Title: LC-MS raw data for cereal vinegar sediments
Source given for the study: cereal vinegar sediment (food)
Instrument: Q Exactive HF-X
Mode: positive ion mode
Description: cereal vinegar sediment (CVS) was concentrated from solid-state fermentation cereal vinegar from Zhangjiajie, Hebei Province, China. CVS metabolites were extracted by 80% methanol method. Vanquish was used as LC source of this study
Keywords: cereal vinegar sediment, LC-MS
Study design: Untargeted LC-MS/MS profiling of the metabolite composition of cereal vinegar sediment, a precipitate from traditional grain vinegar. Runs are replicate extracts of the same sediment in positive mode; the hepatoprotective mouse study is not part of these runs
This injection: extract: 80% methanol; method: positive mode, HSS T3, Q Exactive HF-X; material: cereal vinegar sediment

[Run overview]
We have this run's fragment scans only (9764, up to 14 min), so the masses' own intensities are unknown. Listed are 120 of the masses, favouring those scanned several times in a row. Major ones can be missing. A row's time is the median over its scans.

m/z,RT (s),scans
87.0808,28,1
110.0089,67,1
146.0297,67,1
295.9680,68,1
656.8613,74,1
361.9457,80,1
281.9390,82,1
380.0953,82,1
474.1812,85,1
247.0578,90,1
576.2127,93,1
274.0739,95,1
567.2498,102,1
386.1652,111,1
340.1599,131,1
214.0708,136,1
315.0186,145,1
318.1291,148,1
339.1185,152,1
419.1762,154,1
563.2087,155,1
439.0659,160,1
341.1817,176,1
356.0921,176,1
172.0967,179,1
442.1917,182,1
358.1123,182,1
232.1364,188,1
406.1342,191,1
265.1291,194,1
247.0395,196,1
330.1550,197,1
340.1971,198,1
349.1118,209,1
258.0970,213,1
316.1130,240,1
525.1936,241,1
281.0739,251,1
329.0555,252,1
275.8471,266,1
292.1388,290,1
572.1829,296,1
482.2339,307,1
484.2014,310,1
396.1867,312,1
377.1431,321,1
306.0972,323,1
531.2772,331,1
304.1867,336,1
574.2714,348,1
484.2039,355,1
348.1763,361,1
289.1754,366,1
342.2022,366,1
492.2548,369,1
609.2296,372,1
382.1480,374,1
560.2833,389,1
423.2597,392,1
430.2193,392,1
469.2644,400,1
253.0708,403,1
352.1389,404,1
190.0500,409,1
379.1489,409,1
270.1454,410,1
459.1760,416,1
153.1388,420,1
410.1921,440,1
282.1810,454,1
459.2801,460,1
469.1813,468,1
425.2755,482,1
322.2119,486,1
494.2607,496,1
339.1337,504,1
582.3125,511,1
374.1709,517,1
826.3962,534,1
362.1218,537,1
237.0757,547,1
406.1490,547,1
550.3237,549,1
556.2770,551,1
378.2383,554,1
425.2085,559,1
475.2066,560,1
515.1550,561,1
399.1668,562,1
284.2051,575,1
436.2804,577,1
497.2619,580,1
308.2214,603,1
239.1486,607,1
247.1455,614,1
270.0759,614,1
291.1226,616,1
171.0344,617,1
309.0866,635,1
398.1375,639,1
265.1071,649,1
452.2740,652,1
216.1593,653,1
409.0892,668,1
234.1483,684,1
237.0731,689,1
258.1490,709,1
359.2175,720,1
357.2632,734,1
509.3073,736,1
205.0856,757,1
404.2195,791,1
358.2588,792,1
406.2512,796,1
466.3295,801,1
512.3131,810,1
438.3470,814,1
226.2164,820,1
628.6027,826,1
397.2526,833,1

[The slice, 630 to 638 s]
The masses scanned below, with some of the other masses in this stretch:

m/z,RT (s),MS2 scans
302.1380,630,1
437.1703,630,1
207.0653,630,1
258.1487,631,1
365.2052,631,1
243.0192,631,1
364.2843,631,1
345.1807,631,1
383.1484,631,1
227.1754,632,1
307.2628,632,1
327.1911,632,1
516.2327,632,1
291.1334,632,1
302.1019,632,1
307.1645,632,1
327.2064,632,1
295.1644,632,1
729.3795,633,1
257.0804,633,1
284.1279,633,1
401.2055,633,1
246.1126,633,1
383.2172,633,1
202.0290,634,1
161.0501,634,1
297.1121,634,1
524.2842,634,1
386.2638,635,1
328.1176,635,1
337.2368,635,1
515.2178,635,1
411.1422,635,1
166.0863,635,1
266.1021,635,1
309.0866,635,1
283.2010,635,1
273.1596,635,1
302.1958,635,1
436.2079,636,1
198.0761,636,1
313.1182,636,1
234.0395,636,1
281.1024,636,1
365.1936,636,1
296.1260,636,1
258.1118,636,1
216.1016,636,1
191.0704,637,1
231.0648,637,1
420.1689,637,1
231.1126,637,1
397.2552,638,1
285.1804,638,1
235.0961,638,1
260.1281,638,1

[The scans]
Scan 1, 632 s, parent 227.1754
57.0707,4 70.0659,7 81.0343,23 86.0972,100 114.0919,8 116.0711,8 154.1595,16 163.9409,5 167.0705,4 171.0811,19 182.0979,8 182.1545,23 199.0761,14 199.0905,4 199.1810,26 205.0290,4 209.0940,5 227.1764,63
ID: C12H23N2O2+; most likely C12H22N2O2 as [M+H]+. No structure assigned. Confidence 0.92. Likely class: Carboxylic acids and derivatives.
Fragment ions:
227.1764 C12H23N2O2+ precursor
199.1810 C11H23N2O+
182.1545 C11H20NO+
154.1595 C10H20N+
116.0711 C5H10NO2+
114.0919 C6H12NO+
86.0972 C5H12N+
81.0343 C5H5O+
70.0659 C4H8N+

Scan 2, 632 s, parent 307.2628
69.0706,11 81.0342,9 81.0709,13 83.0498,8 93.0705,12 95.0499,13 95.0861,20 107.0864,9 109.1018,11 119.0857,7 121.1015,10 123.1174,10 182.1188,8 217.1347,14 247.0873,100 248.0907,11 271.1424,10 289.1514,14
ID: C20H35O2+; most likely C20H34O2 as [M+H]+. No structure assigned.

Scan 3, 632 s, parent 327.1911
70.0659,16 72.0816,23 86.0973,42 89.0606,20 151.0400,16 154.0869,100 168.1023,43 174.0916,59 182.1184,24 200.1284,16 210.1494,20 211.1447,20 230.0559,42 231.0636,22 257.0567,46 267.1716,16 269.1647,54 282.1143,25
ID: Ion formula probably C16H27N2O5+. Confidence 0.54.
Fragment ions:
267.1716 C14H23N2O3+
211.1447 C11H19N2O2+
210.1494 C12H20NO2+
200.1284 C10H18NO3+
182.1184 C10H16NO2+
174.0916 C11H12NO+
168.1023 C9H14NO2+
154.0869 C8H12NO2+
151.0400 C8H7O3+
89.0606 C4H9O2+
86.0973 C5H12N+
72.0816 C4H10N+
70.0659 C4H8N+

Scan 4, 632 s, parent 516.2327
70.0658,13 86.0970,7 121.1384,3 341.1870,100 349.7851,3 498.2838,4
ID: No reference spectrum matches. No confident formula. Small ions: 86.0970 C5H12N+, 70.0658 C4H8N+.

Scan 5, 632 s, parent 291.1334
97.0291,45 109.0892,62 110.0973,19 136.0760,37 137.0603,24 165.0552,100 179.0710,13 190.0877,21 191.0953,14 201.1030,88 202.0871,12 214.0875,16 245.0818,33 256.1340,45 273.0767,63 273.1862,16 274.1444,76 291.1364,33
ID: Ion formula probably C15H19N2O4+. Confidence 0.56.
Fragment ions:
291.1364 C15H19N2O4+ precursor
245.0818 C14H13O4+
214.0875 C13H12NO2+
202.0871 C12H12NO2+
201.1030 C12H13N2O+
191.0953 C11H13NO2+•
190.0877 C11H12NO2+
179.0710 C10H11O3+
165.0552 C9H9O3+
137.0603 C8H9O2+
136.0760 C8H10NO+
110.0973 C7H12N+
97.0291 C5H5O2+

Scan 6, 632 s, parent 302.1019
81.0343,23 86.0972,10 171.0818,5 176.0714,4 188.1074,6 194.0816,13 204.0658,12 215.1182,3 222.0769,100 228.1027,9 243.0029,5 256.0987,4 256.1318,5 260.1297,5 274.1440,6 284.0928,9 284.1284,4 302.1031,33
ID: The ion is C16H16NO5+. Confidence 0.95.
Fragment ions:
302.1031 C16H16NO5+ precursor
284.0928 C16H14NO4+
256.0987 C15H14NO3+
228.1027 C14H14NO2+
222.0769 C11H12NO4+
204.0658 C11H10NO3+
194.0816 C10H12NO3+
188.1074 C12H14NO+
171.0818 C12H11O+
81.0343 C5H5O+

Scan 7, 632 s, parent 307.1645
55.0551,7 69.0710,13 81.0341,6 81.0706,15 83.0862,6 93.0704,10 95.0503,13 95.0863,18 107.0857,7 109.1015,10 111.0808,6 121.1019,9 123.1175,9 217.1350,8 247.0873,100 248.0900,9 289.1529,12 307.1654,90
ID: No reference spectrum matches. No confident formula. Small ions: 123.1175 C9H15+, 121.1019 C9H13+, 111.0808 C7H11O+, 109.1015 C8H13+, 107.0857 C8H11+, 95.0863 C7H11+, 93.0704 C7H9+, 83.0862 C6H11+, 81.0706 C6H9+, 81.0341 C5H5O+.

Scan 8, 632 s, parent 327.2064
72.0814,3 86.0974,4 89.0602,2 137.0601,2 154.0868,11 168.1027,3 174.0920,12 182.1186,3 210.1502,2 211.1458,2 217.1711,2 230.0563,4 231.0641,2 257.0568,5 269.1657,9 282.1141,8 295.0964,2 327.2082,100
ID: Reads as metal adduct ion. Confidence 0.54.

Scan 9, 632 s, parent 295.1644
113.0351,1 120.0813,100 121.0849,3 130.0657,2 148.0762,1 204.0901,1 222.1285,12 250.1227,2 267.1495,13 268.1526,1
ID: Ion formula probably C15H23N2O4+. This ion alone may not settle the call. Confidence 0.56.
Fragment ions:
120.0813 C8H10N+

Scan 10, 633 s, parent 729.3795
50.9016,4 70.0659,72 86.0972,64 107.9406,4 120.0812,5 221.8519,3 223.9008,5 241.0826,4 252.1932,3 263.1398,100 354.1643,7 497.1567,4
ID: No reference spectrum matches. Candidate ion formulas, none certain: C35H57N2O14+, score 0.16. Small ions: 86.0972 C5H12N+, 70.0659 C4H8N+. Possible markers: 86.0972 (leucine or isoleucine immonium), 70.0659 (proline immonium).

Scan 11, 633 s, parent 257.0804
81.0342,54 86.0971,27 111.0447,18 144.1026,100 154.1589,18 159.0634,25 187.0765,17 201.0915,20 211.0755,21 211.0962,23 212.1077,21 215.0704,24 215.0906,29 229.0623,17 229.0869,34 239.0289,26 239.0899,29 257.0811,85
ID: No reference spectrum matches. No confident formula. Mass differences fit CO to 229.0869, C2H2O to 215.0704, CH2O2 to 211.0755. Small ions: 111.0447 C6H7O2+, 86.0971 C5H12N+, 81.0342 C5H5O+. Possible markers: 86.0971 (leucine or isoleucine immonium).

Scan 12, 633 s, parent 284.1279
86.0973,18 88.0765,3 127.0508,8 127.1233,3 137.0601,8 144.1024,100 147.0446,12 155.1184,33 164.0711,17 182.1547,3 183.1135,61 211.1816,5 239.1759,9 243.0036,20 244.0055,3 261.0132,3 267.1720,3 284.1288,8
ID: Ion formula probably C17H18NO3+. This ion alone may not settle the call.

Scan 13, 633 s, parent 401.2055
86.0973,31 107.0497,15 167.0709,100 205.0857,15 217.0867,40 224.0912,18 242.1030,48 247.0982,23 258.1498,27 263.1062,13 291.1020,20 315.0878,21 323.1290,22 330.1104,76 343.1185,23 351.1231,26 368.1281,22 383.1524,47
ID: Probably not a sample metabolite as such: calcium adduct ion, CaC16H36NO6Na+. Confidence 0.53.

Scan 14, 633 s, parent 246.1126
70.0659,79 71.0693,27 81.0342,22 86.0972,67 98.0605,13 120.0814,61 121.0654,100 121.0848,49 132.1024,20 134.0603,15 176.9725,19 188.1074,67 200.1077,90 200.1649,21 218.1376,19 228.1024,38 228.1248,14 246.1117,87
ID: The ion is C14H16NO3+. Confidence 0.99.
Fragment ions:
246.1117 C14H16NO3+ precursor
228.1024 C14H14NO2+
200.1077 C13H14NO+
188.1074 C12H14NO+
134.0603 C8H8NO+
121.0654 C8H9O+
120.0814 C8H10N+
98.0605 C5H8NO+
81.0342 C5H5O+
70.0659 C4H8N+

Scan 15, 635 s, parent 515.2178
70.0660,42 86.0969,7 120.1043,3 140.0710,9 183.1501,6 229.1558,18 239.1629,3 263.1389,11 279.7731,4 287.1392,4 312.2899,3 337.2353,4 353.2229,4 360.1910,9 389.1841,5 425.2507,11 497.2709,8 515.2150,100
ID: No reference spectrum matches. No confident formula. Small ions: 140.0710 C7H10NO2+, 86.0969 C5H12N+, 70.0660 C4H8N+. Possible markers: 86.0969 (leucine or isoleucine immonium), 70.0660 (proline immonium).

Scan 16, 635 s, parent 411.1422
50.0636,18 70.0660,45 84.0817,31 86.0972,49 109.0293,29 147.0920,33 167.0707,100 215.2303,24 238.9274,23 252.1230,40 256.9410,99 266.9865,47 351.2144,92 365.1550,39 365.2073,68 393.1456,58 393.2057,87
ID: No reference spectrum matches. No confident formula. Small ions: 147.0920 C9H11N2+, 109.0293 C6H5O2+, 86.0972 C5H12N+, 84.0817 C5H10N+, 70.0660 C4H8N+. Possible markers: 86.0972 (leucine or isoleucine immonium), 84.0817 (lysine or pipecolate immonium), 70.0660 (proline immonium).

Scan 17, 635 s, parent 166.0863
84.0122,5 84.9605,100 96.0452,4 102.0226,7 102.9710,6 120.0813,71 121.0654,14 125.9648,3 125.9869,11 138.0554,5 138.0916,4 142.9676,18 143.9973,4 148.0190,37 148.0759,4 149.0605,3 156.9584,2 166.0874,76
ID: The ion is C9H12NO2+.

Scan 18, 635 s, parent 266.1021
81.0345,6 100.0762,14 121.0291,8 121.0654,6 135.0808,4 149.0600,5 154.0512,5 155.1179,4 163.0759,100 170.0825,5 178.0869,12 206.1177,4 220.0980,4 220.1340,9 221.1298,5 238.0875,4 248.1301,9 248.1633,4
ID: C13H16NO5+; most likely C13H15NO5 as [M+H]+. No structure assigned. A better scan would help confirm this. Confidence 0.83.
Fragment ions:
220.0980 C12H14NO3+
178.0869 C10H12NO2+
170.0825 C8H12NO3+
163.0759 C10H11O2+
154.0512 C7H8NO3+
149.0600 C9H9O2+
135.0808 C9H11O+
121.0654 C8H9O+
121.0291 C7H5O2+
100.0762 C5H10NO+
81.0345 C5H5O+

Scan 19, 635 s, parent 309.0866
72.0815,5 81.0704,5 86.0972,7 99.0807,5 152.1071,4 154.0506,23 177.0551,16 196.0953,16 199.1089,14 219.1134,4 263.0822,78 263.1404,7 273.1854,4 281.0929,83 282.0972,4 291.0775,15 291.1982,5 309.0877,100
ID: C17H13N2O4+; most likely C17H12N2O4 as [M+H]+. No structure assigned. Confidence 0.94.
Candidates for C17H12N2O4 [M+H]+, with the chance of each:
0.10 Flazin, O=C(O)c1cc2c([nH]c3ccccc32)c(-c2ccc(CO)o2)n1
0.90 none of these
Fragment ions:
309.0877 C17H13N2O4+ precursor
291.0775 C17H11N2O3+
281.0929 C16H13N2O3+
263.0822 C16H11N2O2+
177.0551 C10H9O3+
154.0506 C7H8NO3+

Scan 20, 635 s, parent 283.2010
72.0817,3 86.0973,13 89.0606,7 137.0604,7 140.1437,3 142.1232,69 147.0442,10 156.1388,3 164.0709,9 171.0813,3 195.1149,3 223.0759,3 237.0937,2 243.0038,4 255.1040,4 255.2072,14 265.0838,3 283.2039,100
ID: C15H27N2O3+; most likely C15H26N2O3 as [M+H]+. No structure assigned. Confidence 0.85. Likely class: Carboxylic acids and derivatives.
Candidates for C15H26N2O3 [M+H]+, with the chance of each:
0.20 CCC(C)C1NC(=O)C(C(C)C)N(C2CCOC2)C1=O
0.05 CC(C)CC1NC(=O)C(C(C)C)N(C2CCOC2)C1=O
0.03 CC(C)C1C(=O)NC(C(C)(C)C)C(=O)N1C1CCOC1
0.72 none of these
Fragment ions:
283.2039 C15H27N2O3+ precursor
255.2072 C14H27N2O2+
147.0442 C9H7O2+
142.1232 C8H16NO+
140.1437 C9H18N+
137.0604 C8H9O2+
86.0973 C5H12N+
72.0817 C4H10N+

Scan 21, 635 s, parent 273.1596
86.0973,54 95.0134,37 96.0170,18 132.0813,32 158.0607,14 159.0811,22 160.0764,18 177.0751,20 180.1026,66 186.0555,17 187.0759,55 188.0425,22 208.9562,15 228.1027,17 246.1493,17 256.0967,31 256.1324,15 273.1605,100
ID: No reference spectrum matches. Candidate ion formulas, none certain: C16H21N2O2+, score 0.82. If right, neutral C16H20N2O2, [M+H]+. If C16H21N2O2+: assigned product ions: 246.1493 C15H20NO2+, 228.1027 C14H14NO2+, 187.0759 C12H11O2+, 186.0555 C11H8NO2+, 180.1026 C10H14NO2+, 160.0764 C10H10NO+, 159.0811 C11H11O+, 158.0607 C10H8NO+, 132.0813 C9H10N+, 95.0134 C5H3O2+, 86.0973 C5H12N+. Mass differences fit HCN to 246.1493, C2H7N to 228.1027.

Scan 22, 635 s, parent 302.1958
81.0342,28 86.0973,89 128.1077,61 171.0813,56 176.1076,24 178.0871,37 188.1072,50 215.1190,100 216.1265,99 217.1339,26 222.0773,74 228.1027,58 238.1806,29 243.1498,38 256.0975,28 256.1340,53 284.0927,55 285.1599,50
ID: Ion formula probably C15H28NO5+. A better scan would help confirm this. Much of the strong signal is not assigned to this ion.

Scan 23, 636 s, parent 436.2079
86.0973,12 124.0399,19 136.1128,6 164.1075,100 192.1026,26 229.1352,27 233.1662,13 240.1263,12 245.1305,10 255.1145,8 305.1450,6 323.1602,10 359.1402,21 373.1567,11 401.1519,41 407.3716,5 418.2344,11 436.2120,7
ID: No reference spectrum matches. No confident formula. Small ions: 164.1075 C10H14NO+, 136.1128 C9H14N+, 124.0399 C6H6NO2+, 86.0973 C5H12N+.

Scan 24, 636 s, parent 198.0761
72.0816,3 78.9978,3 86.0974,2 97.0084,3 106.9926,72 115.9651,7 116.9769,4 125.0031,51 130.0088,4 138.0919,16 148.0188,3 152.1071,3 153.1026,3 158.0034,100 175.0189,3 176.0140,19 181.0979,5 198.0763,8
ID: Ion formula probably C9H12NO4+. Possibly formed in the source. Much of the strong signal is not assigned to this ion.

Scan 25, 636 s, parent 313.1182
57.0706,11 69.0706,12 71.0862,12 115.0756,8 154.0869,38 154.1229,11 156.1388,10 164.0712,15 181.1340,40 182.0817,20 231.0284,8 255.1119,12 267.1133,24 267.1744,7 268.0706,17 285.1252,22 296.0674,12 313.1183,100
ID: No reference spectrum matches. No confident formula. Mass differences fit CO to 285.1252, CH2O2 to 267.1133. Small ions: 156.1388 C9H18NO+, 154.0869 C8H12NO2+, 115.0756 C6H11O2+, 71.0862 C5H11+, 69.0706 C5H9+, 57.0706 C4H9+.

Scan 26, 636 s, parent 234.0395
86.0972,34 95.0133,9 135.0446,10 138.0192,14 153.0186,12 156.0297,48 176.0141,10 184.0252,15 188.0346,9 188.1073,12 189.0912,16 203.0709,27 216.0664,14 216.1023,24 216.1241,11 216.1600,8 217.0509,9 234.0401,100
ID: C11H8NO5+; most likely C11H7NO5 as [M+H]+. No structure assigned.

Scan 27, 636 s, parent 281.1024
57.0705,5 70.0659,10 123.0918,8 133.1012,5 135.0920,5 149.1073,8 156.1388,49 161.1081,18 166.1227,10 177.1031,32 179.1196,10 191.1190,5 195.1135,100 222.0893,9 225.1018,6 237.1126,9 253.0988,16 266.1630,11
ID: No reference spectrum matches. No confident formula. Small ions: 161.1081 C10H13N2+, 133.1012 C10H13+, 123.0918 C7H11N2+, 70.0659 C4H8N+, 57.0705 C4H9+.

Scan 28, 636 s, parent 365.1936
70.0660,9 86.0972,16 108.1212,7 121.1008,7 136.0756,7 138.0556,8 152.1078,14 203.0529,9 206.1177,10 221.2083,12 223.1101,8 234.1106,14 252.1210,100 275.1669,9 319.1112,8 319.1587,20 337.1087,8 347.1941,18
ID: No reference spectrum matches. No confident formula. Small ions: 152.1078 C9H14NO+, 138.0556 C7H8NO2+, 86.0972 C5H12N+, 70.0660 C4H8N+. Possible markers: 86.0972 (leucine or isoleucine immonium).

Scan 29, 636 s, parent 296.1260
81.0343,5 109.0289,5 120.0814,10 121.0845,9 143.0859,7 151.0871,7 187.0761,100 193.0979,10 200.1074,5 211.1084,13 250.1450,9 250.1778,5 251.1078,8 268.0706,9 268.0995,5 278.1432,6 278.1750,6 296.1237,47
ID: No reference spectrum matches. No confident formula. Small ions: 151.0871 C8H11N2O+, 143.0859 C11H11+, 120.0814 C8H10N+, 109.0289 C6H5O2+, 81.0343 C5H5O+.

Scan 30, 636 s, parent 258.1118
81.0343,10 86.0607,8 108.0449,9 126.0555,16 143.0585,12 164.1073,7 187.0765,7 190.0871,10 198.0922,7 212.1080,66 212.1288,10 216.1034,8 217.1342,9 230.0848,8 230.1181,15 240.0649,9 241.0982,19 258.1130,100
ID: Ion formula probably C15H16NO3+. Confidence 0.81.
Fragment ions:
258.1130 C15H16NO3+ precursor
230.1181 C14H16NO2+
216.1034 C13H14NO2+
212.1080 C14H14NO+
198.0922 C13H12NO+
190.0871 C11H12NO2+
187.0765 C12H11O2+
126.0555 C6H8NO2+
108.0449 C6H6NO+
86.0607 C4H8NO+
81.0343 C5H5O+

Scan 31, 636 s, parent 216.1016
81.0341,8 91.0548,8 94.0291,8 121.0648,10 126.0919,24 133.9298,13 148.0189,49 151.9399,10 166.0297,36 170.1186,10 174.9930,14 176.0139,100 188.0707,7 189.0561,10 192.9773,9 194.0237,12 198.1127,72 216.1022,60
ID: Reads as metal adduct ion. Confidence 0.52.

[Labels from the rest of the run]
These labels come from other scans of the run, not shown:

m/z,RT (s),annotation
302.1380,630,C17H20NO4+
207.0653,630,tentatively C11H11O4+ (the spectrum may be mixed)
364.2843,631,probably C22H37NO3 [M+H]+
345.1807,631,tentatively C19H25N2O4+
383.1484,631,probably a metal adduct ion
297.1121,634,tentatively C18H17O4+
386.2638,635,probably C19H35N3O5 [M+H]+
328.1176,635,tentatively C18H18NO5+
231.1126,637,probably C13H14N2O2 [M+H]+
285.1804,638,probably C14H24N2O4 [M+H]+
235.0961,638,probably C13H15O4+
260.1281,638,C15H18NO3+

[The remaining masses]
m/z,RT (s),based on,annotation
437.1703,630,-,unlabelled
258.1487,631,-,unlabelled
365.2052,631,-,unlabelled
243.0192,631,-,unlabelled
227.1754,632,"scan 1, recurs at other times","probably C12H22N2O2 [M+H]+ (perhaps background, or a peak's tail)"
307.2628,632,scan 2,probably C20H34O2 [M+H]+
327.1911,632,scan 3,tentatively C16H27N2O5+
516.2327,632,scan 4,unlabelled
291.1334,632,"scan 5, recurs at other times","tentatively C15H19N2O4+ (perhaps background, or a peak's tail)"
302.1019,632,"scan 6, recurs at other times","C16H16NO5+ (perhaps background, or a peak's tail)"
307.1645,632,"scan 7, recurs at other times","unlabelled (perhaps background, or a peak's tail)"
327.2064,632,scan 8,probably a metal adduct ion
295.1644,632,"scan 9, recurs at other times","tentatively C15H23N2O4+ (perhaps background, or a peak's tail)"
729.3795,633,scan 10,unlabelled
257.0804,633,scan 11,unlabelled
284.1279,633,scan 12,tentatively C17H18NO3+
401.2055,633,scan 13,probably a calcium adduct ion
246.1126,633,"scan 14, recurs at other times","C14H16NO3+ (perhaps background, or a peak's tail)"
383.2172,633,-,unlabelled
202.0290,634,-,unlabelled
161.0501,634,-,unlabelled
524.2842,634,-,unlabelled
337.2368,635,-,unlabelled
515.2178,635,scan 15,unlabelled
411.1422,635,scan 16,unlabelled
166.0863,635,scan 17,probably C9H12NO2+
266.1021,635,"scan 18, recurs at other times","probably C13H15NO5 [M+H]+ (perhaps background, or a peak's tail)"
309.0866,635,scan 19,probably C17H12N2O4 [M+H]+
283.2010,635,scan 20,probably C15H26N2O3 [M+H]+
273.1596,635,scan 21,unlabelled
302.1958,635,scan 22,tentatively C15H28NO5+ (the spectrum may be mixed)
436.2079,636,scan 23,unlabelled
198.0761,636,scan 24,tentatively C9H12NO4+ (the spectrum may be mixed)
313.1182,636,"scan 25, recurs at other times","unlabelled (perhaps background, or a peak's tail)"
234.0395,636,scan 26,probably C11H7NO5 [M+H]+
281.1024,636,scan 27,unlabelled
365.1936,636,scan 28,unlabelled
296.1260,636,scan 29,unlabelled
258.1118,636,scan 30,tentatively C15H16NO3+
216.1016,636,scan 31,probably a metal adduct ion
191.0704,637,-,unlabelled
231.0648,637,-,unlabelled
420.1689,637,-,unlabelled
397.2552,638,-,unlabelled